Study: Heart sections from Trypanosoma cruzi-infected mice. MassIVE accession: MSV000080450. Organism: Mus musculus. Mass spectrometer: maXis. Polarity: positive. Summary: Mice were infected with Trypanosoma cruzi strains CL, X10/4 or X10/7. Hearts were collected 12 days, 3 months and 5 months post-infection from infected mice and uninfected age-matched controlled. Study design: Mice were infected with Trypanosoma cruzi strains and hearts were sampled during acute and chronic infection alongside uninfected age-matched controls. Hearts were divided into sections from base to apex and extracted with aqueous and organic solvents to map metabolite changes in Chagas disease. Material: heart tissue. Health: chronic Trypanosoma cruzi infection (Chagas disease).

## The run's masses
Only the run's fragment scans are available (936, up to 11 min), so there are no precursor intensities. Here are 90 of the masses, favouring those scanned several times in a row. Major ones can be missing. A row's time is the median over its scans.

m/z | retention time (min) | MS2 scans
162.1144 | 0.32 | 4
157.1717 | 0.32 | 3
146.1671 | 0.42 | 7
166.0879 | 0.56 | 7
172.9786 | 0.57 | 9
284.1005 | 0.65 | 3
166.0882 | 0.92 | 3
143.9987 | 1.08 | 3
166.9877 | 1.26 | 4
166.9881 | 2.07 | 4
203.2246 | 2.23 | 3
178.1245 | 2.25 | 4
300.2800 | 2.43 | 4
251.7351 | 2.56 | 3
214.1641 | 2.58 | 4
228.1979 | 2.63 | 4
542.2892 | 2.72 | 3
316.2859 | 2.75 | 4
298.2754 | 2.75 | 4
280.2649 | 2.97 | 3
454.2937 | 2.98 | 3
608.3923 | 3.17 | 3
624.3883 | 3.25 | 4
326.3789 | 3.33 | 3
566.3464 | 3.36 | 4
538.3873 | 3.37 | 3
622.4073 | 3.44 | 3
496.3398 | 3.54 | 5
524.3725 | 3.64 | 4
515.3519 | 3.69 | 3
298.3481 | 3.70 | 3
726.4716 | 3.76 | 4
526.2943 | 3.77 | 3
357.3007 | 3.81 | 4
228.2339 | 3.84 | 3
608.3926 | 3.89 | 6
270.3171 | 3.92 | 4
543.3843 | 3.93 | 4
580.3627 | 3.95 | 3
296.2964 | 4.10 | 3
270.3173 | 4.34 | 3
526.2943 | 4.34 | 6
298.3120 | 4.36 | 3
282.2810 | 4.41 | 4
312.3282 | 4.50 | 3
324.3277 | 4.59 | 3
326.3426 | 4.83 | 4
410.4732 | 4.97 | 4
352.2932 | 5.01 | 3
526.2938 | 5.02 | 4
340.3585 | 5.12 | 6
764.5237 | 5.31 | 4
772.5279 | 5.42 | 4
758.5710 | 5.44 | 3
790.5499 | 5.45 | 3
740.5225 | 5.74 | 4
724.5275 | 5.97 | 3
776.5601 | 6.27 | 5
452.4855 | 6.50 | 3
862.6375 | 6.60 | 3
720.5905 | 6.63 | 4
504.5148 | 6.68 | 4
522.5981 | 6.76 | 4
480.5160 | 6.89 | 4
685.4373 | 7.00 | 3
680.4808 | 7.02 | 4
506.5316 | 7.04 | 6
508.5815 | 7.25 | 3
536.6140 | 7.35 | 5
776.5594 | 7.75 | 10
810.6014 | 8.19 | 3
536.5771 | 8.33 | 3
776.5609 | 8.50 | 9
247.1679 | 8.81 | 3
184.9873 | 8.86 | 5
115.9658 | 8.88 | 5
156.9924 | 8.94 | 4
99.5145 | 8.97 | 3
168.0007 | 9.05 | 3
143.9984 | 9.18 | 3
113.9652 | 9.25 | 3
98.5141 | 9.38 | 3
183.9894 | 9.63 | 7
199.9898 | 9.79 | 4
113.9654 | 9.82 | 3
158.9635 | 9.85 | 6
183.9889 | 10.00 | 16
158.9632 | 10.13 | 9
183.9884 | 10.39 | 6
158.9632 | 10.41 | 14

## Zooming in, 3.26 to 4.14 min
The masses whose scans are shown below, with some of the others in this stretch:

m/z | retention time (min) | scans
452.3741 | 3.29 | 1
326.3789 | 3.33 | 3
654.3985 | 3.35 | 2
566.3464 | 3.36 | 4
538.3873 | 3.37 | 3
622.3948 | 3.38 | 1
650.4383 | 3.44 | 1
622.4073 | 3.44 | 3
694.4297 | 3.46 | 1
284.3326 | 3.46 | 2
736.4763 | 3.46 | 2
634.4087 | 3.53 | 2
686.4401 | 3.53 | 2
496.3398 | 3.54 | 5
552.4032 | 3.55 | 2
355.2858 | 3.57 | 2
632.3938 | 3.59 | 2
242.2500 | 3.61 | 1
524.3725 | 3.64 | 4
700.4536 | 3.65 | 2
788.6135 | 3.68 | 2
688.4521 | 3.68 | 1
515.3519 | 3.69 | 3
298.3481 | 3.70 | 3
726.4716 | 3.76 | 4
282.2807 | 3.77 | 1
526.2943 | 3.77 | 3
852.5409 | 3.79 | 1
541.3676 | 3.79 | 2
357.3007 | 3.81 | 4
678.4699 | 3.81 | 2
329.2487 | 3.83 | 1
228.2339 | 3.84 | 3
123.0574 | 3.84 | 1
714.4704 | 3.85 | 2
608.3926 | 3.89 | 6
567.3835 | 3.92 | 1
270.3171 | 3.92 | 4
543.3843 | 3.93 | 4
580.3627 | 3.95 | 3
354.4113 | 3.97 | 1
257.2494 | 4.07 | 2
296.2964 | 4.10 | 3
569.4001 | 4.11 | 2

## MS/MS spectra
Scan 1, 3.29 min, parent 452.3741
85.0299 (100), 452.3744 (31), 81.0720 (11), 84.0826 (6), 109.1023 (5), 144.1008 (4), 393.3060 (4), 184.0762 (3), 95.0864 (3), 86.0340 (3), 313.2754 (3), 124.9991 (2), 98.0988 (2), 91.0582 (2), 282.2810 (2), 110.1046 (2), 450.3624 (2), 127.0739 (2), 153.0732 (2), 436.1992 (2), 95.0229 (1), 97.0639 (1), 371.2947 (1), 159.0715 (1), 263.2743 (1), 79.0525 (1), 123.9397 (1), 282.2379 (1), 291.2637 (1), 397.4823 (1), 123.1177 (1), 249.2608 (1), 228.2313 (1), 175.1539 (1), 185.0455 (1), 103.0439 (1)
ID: Composition C27H50NO4+; not identified further. Confidence 0.96. Likely class: Fatty Acyls. This scan alone may not settle the call.
Peak formulas, by exact mass:
  452.3744 C27H50NO4+ (precursor)
  109.1023 C8H13+
  85.0299 C4H5O2+

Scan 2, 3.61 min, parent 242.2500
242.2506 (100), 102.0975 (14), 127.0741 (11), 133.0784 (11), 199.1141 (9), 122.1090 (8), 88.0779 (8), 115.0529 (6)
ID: Tentative composition C15H32NO+. This scan alone may not settle the call.

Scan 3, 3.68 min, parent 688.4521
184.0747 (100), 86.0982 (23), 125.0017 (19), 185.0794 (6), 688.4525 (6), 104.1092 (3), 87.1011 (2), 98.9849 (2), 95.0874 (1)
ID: Tentative composition C36H67NO9P+. Confidence 0.88. Likely class: Glycerophospholipids.
Peak formulas, by exact mass:
  688.4525 C36H67NO9P+ (precursor)
  86.0982 C5H12N+

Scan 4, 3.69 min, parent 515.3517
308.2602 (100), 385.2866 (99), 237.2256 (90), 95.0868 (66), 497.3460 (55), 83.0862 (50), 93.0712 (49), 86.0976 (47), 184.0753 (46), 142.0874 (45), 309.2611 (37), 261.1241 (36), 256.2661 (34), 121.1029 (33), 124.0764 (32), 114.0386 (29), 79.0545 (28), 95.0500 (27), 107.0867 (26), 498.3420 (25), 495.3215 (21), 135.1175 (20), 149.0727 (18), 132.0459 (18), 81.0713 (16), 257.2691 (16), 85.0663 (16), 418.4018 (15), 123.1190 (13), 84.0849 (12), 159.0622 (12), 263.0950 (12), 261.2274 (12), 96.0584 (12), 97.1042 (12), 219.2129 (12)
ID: Fragments with one fitting formula: 135.1175 C10H15+, 121.1029 C9H13+, 107.0867 C8H11+, 95.0868 C7H11+, 93.0712 C7H9+, 86.0976 C5H12N+, 85.0663 C5H9O+, 83.0862 C6H11+, 81.0713 C6H9+, 79.0545 C6H7+. No confident formula. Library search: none.

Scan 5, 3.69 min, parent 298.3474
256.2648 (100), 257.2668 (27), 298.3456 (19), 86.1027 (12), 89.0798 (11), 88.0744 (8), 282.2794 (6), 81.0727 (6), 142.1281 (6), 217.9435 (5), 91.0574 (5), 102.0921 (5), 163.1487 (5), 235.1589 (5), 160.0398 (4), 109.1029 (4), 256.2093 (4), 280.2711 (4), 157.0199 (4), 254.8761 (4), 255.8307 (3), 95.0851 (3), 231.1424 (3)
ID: Tentative composition C20H44N+. This scan alone may not settle the call. Much of the strong signal is not assigned to this ion.

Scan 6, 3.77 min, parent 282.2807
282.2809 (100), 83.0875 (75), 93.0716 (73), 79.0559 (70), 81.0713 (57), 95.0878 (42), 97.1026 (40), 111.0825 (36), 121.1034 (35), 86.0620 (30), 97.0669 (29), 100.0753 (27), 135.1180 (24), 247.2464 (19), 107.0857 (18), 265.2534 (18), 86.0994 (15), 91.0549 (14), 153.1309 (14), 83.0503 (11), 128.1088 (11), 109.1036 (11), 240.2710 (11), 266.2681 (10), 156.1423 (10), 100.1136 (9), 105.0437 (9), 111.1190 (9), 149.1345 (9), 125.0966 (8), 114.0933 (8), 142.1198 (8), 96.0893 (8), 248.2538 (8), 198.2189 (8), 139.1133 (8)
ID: Composition C18H36NO+; not identified further. This scan alone may not settle the call.

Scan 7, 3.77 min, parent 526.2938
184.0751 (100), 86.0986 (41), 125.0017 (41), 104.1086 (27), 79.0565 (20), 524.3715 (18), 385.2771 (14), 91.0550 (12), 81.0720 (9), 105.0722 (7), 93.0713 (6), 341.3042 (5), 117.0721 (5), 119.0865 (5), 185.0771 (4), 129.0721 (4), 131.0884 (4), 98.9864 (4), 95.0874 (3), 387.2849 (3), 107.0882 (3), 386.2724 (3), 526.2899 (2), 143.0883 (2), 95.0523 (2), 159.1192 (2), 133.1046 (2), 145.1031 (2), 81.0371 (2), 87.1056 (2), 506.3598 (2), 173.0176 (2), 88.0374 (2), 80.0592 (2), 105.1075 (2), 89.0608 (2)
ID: Tentative composition C27H45NO7P+. Confidence 0.52.
Peak formulas, by exact mass:
  526.2899 C27H45NO7P+ (precursor)
  385.2771 C25H37O3+
  341.3042 C21H41O3+
  119.0865 C9H11+
  104.1086 C5H14NO+
  93.0713 C7H9+
  91.0550 C7H7+

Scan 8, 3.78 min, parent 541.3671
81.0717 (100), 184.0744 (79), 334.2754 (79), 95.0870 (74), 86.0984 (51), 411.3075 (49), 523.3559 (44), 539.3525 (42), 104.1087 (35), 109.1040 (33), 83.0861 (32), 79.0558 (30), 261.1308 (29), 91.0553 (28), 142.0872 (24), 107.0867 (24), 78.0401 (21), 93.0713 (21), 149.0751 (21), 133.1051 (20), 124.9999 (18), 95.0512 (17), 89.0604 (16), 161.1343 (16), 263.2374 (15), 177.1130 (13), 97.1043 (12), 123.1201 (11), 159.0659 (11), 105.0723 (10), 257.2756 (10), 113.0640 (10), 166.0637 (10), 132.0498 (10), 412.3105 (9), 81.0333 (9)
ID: Losses from the precursor: H2O to 523.3559. Fragments with one fitting formula: 107.0867 C8H11+, 104.1087 C5H14NO+, 95.0870 C7H11+, 93.0713 C7H9+, 91.0553 C7H7+, 89.0604 C4H9O2+, 83.0861 C6H11+, 79.0558 C6H7+. Commonly read as 104.1087 (choline), 91.0553 (benzyl or tropylium), 89.0604 (polyethylene glycol unit), though other structures fit. No confident formula. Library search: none.

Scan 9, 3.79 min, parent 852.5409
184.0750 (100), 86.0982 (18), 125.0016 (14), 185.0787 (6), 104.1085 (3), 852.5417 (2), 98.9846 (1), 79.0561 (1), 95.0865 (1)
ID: Tentative composition C46H79NO11P+. Confidence 0.79. Likely class: Glycerophospholipids. This scan alone may not settle the call.
Peak formulas, by exact mass:
  852.5417 C46H79NO11P+ (precursor)
  86.0982 C5H12N+

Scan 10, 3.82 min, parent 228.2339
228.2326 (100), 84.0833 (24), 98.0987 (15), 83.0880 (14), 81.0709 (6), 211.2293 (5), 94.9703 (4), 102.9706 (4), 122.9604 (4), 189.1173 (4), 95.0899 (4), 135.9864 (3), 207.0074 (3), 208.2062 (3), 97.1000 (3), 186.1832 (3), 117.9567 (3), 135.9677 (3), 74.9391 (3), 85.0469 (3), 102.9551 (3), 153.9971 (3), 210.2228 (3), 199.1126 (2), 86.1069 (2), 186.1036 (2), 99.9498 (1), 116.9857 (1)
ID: Tentative composition C14H30NO+. This scan alone may not settle the call.

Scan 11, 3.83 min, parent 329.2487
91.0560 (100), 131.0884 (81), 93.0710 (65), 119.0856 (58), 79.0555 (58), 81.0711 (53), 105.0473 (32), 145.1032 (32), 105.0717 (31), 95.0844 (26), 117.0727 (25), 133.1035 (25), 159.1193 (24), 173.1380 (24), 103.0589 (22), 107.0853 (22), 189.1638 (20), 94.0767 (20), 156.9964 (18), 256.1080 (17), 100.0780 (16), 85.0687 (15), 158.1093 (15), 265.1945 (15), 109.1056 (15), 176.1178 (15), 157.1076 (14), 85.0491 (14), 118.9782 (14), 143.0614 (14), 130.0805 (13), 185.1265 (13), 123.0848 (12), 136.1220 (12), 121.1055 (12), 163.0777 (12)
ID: Composition C22H33O2+; not identified further. Much of the strong signal is not assigned to this ion.

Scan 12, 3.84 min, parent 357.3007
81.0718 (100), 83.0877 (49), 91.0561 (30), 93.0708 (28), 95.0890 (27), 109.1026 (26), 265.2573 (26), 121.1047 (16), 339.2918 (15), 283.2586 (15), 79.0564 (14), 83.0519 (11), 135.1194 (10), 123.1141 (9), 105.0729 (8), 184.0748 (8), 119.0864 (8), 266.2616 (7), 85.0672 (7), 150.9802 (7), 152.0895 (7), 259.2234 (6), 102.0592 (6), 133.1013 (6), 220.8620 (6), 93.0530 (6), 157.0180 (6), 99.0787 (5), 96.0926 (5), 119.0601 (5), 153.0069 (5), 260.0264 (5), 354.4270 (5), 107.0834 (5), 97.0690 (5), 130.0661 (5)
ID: Composition C21H41O4+; not identified further. This scan alone may not settle the call. Much of the strong signal is not assigned to this ion.

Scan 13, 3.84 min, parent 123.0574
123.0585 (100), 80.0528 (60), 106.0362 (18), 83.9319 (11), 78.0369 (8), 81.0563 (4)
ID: Losses from the precursor: HNCO to 80.0528, CH3NO to 78.0369. No confident formula. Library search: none.

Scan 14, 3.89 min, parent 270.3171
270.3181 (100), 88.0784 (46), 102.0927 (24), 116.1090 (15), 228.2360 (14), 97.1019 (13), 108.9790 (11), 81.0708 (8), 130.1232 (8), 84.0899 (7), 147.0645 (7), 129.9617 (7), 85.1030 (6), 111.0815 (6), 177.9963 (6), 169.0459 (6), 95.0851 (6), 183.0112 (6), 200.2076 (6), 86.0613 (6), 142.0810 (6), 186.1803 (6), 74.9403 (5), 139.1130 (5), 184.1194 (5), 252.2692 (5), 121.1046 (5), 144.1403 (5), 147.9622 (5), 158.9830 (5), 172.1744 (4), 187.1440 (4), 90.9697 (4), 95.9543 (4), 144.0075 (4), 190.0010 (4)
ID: Tentative composition C18H40N+. This scan alone may not settle the call.

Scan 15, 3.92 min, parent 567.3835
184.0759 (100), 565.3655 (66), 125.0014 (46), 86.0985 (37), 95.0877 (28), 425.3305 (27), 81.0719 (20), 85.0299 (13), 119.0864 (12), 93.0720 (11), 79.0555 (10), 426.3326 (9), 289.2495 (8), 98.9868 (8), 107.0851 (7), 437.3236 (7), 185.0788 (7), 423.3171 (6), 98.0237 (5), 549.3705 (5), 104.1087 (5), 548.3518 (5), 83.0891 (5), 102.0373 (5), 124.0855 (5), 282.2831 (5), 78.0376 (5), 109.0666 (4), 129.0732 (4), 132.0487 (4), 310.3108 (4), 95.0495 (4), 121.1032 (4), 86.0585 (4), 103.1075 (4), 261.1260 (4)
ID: Fragments with one fitting formula: 119.0864 C9H11+, 104.1087 C5H14NO+, 85.0299 C4H5O2+, 79.0555 C6H7+. No confident formula. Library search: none.

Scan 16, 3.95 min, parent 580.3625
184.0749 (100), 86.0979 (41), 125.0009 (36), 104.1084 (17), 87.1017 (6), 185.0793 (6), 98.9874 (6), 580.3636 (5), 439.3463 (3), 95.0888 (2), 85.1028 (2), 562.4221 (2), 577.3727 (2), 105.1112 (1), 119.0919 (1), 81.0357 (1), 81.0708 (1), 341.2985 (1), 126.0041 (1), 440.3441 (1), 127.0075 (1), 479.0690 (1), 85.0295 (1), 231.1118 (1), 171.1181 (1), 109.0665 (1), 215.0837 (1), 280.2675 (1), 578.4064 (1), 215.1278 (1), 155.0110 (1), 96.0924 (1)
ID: Likely formula C28H54NO9P ([M+H]+, ion C28H55NO9P+). This scan alone may not settle the call. Confidence 0.80.
Peak formulas, by exact mass:
  580.3636 C28H55NO9P+ (precursor)
  104.1084 C5H14NO+
  86.0979 C5H12N+

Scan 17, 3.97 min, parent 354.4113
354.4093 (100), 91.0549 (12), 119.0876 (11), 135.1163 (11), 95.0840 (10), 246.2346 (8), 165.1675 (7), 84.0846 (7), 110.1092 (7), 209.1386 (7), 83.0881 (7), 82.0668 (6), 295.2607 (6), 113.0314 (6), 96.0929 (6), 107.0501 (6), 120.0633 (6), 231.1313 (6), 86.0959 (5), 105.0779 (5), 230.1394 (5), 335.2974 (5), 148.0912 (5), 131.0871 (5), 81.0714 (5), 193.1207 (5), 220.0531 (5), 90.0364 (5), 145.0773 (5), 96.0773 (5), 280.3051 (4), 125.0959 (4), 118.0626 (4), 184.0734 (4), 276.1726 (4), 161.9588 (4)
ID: Fragments with one fitting formula: 91.0549 C7H7+, 86.0959 C5H12N+, 82.0668 C5H8N+, 81.0714 C6H9+. Commonly read as 91.0549 (benzyl or tropylium), though other structures fit. No confident formula. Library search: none.

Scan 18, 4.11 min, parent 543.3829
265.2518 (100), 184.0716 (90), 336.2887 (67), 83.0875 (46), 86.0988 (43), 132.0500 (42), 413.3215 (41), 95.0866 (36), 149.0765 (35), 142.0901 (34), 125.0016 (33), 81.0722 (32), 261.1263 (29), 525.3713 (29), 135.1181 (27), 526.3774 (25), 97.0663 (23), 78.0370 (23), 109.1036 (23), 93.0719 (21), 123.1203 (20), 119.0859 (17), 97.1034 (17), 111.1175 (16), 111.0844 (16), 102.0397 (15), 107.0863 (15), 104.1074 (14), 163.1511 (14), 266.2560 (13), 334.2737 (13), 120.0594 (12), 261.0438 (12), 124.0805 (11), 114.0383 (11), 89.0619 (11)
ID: Losses from the precursor: H2O to 525.3713. Fragments with one fitting formula: 135.1181 C10H15+, 119.0859 C9H11+, 111.1175 C8H15+, 107.0863 C8H11+, 104.1074 C5H14NO+, 97.0663 C6H9O+, 95.0866 C7H11+. No confident formula. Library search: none.

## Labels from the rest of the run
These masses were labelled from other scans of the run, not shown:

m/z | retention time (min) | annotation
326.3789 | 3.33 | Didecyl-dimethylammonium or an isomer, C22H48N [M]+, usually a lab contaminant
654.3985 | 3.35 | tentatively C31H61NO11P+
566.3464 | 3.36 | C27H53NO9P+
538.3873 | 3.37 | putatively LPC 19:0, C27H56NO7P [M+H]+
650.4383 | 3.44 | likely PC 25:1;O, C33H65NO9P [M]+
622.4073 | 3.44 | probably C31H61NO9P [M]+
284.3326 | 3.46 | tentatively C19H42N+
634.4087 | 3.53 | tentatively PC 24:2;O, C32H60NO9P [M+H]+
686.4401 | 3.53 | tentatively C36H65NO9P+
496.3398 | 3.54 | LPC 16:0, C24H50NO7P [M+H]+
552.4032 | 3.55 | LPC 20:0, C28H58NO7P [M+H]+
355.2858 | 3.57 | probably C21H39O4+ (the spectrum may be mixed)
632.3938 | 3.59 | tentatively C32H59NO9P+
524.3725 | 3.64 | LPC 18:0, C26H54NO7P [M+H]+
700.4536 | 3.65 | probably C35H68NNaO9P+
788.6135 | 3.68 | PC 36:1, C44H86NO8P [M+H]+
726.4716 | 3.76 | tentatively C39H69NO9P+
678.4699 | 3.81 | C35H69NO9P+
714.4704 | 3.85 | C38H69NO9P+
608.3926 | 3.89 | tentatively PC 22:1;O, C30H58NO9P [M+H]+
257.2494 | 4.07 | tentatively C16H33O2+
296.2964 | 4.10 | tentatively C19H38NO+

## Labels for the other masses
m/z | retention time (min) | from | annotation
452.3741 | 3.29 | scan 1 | probably C27H50NO4+
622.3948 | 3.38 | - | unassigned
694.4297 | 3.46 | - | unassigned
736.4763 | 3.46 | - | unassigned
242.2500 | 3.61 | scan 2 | tentatively C15H32NO+
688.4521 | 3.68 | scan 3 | tentatively C36H67NO9P+
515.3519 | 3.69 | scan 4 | unassigned
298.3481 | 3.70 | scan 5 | tentatively C20H44N+ (the spectrum may be mixed)
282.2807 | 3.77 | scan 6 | probably C18H36NO+
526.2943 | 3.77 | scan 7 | tentatively C27H45NO7P+
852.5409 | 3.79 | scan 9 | tentatively C46H79NO11P+
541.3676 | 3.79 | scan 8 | unassigned
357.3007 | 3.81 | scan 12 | probably C21H41O4+ (the spectrum may be mixed)
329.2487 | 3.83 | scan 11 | probably C22H33O2+ (the spectrum may be mixed)
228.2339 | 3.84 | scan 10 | tentatively C14H30NO+
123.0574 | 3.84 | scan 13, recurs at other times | unassigned (perhaps background, or a peak's tail)
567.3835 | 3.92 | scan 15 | unassigned
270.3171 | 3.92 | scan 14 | tentatively C18H40N+
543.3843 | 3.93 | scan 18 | unassigned
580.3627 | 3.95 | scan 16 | probably C28H54NO9P [M+H]+
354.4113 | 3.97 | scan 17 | unassigned
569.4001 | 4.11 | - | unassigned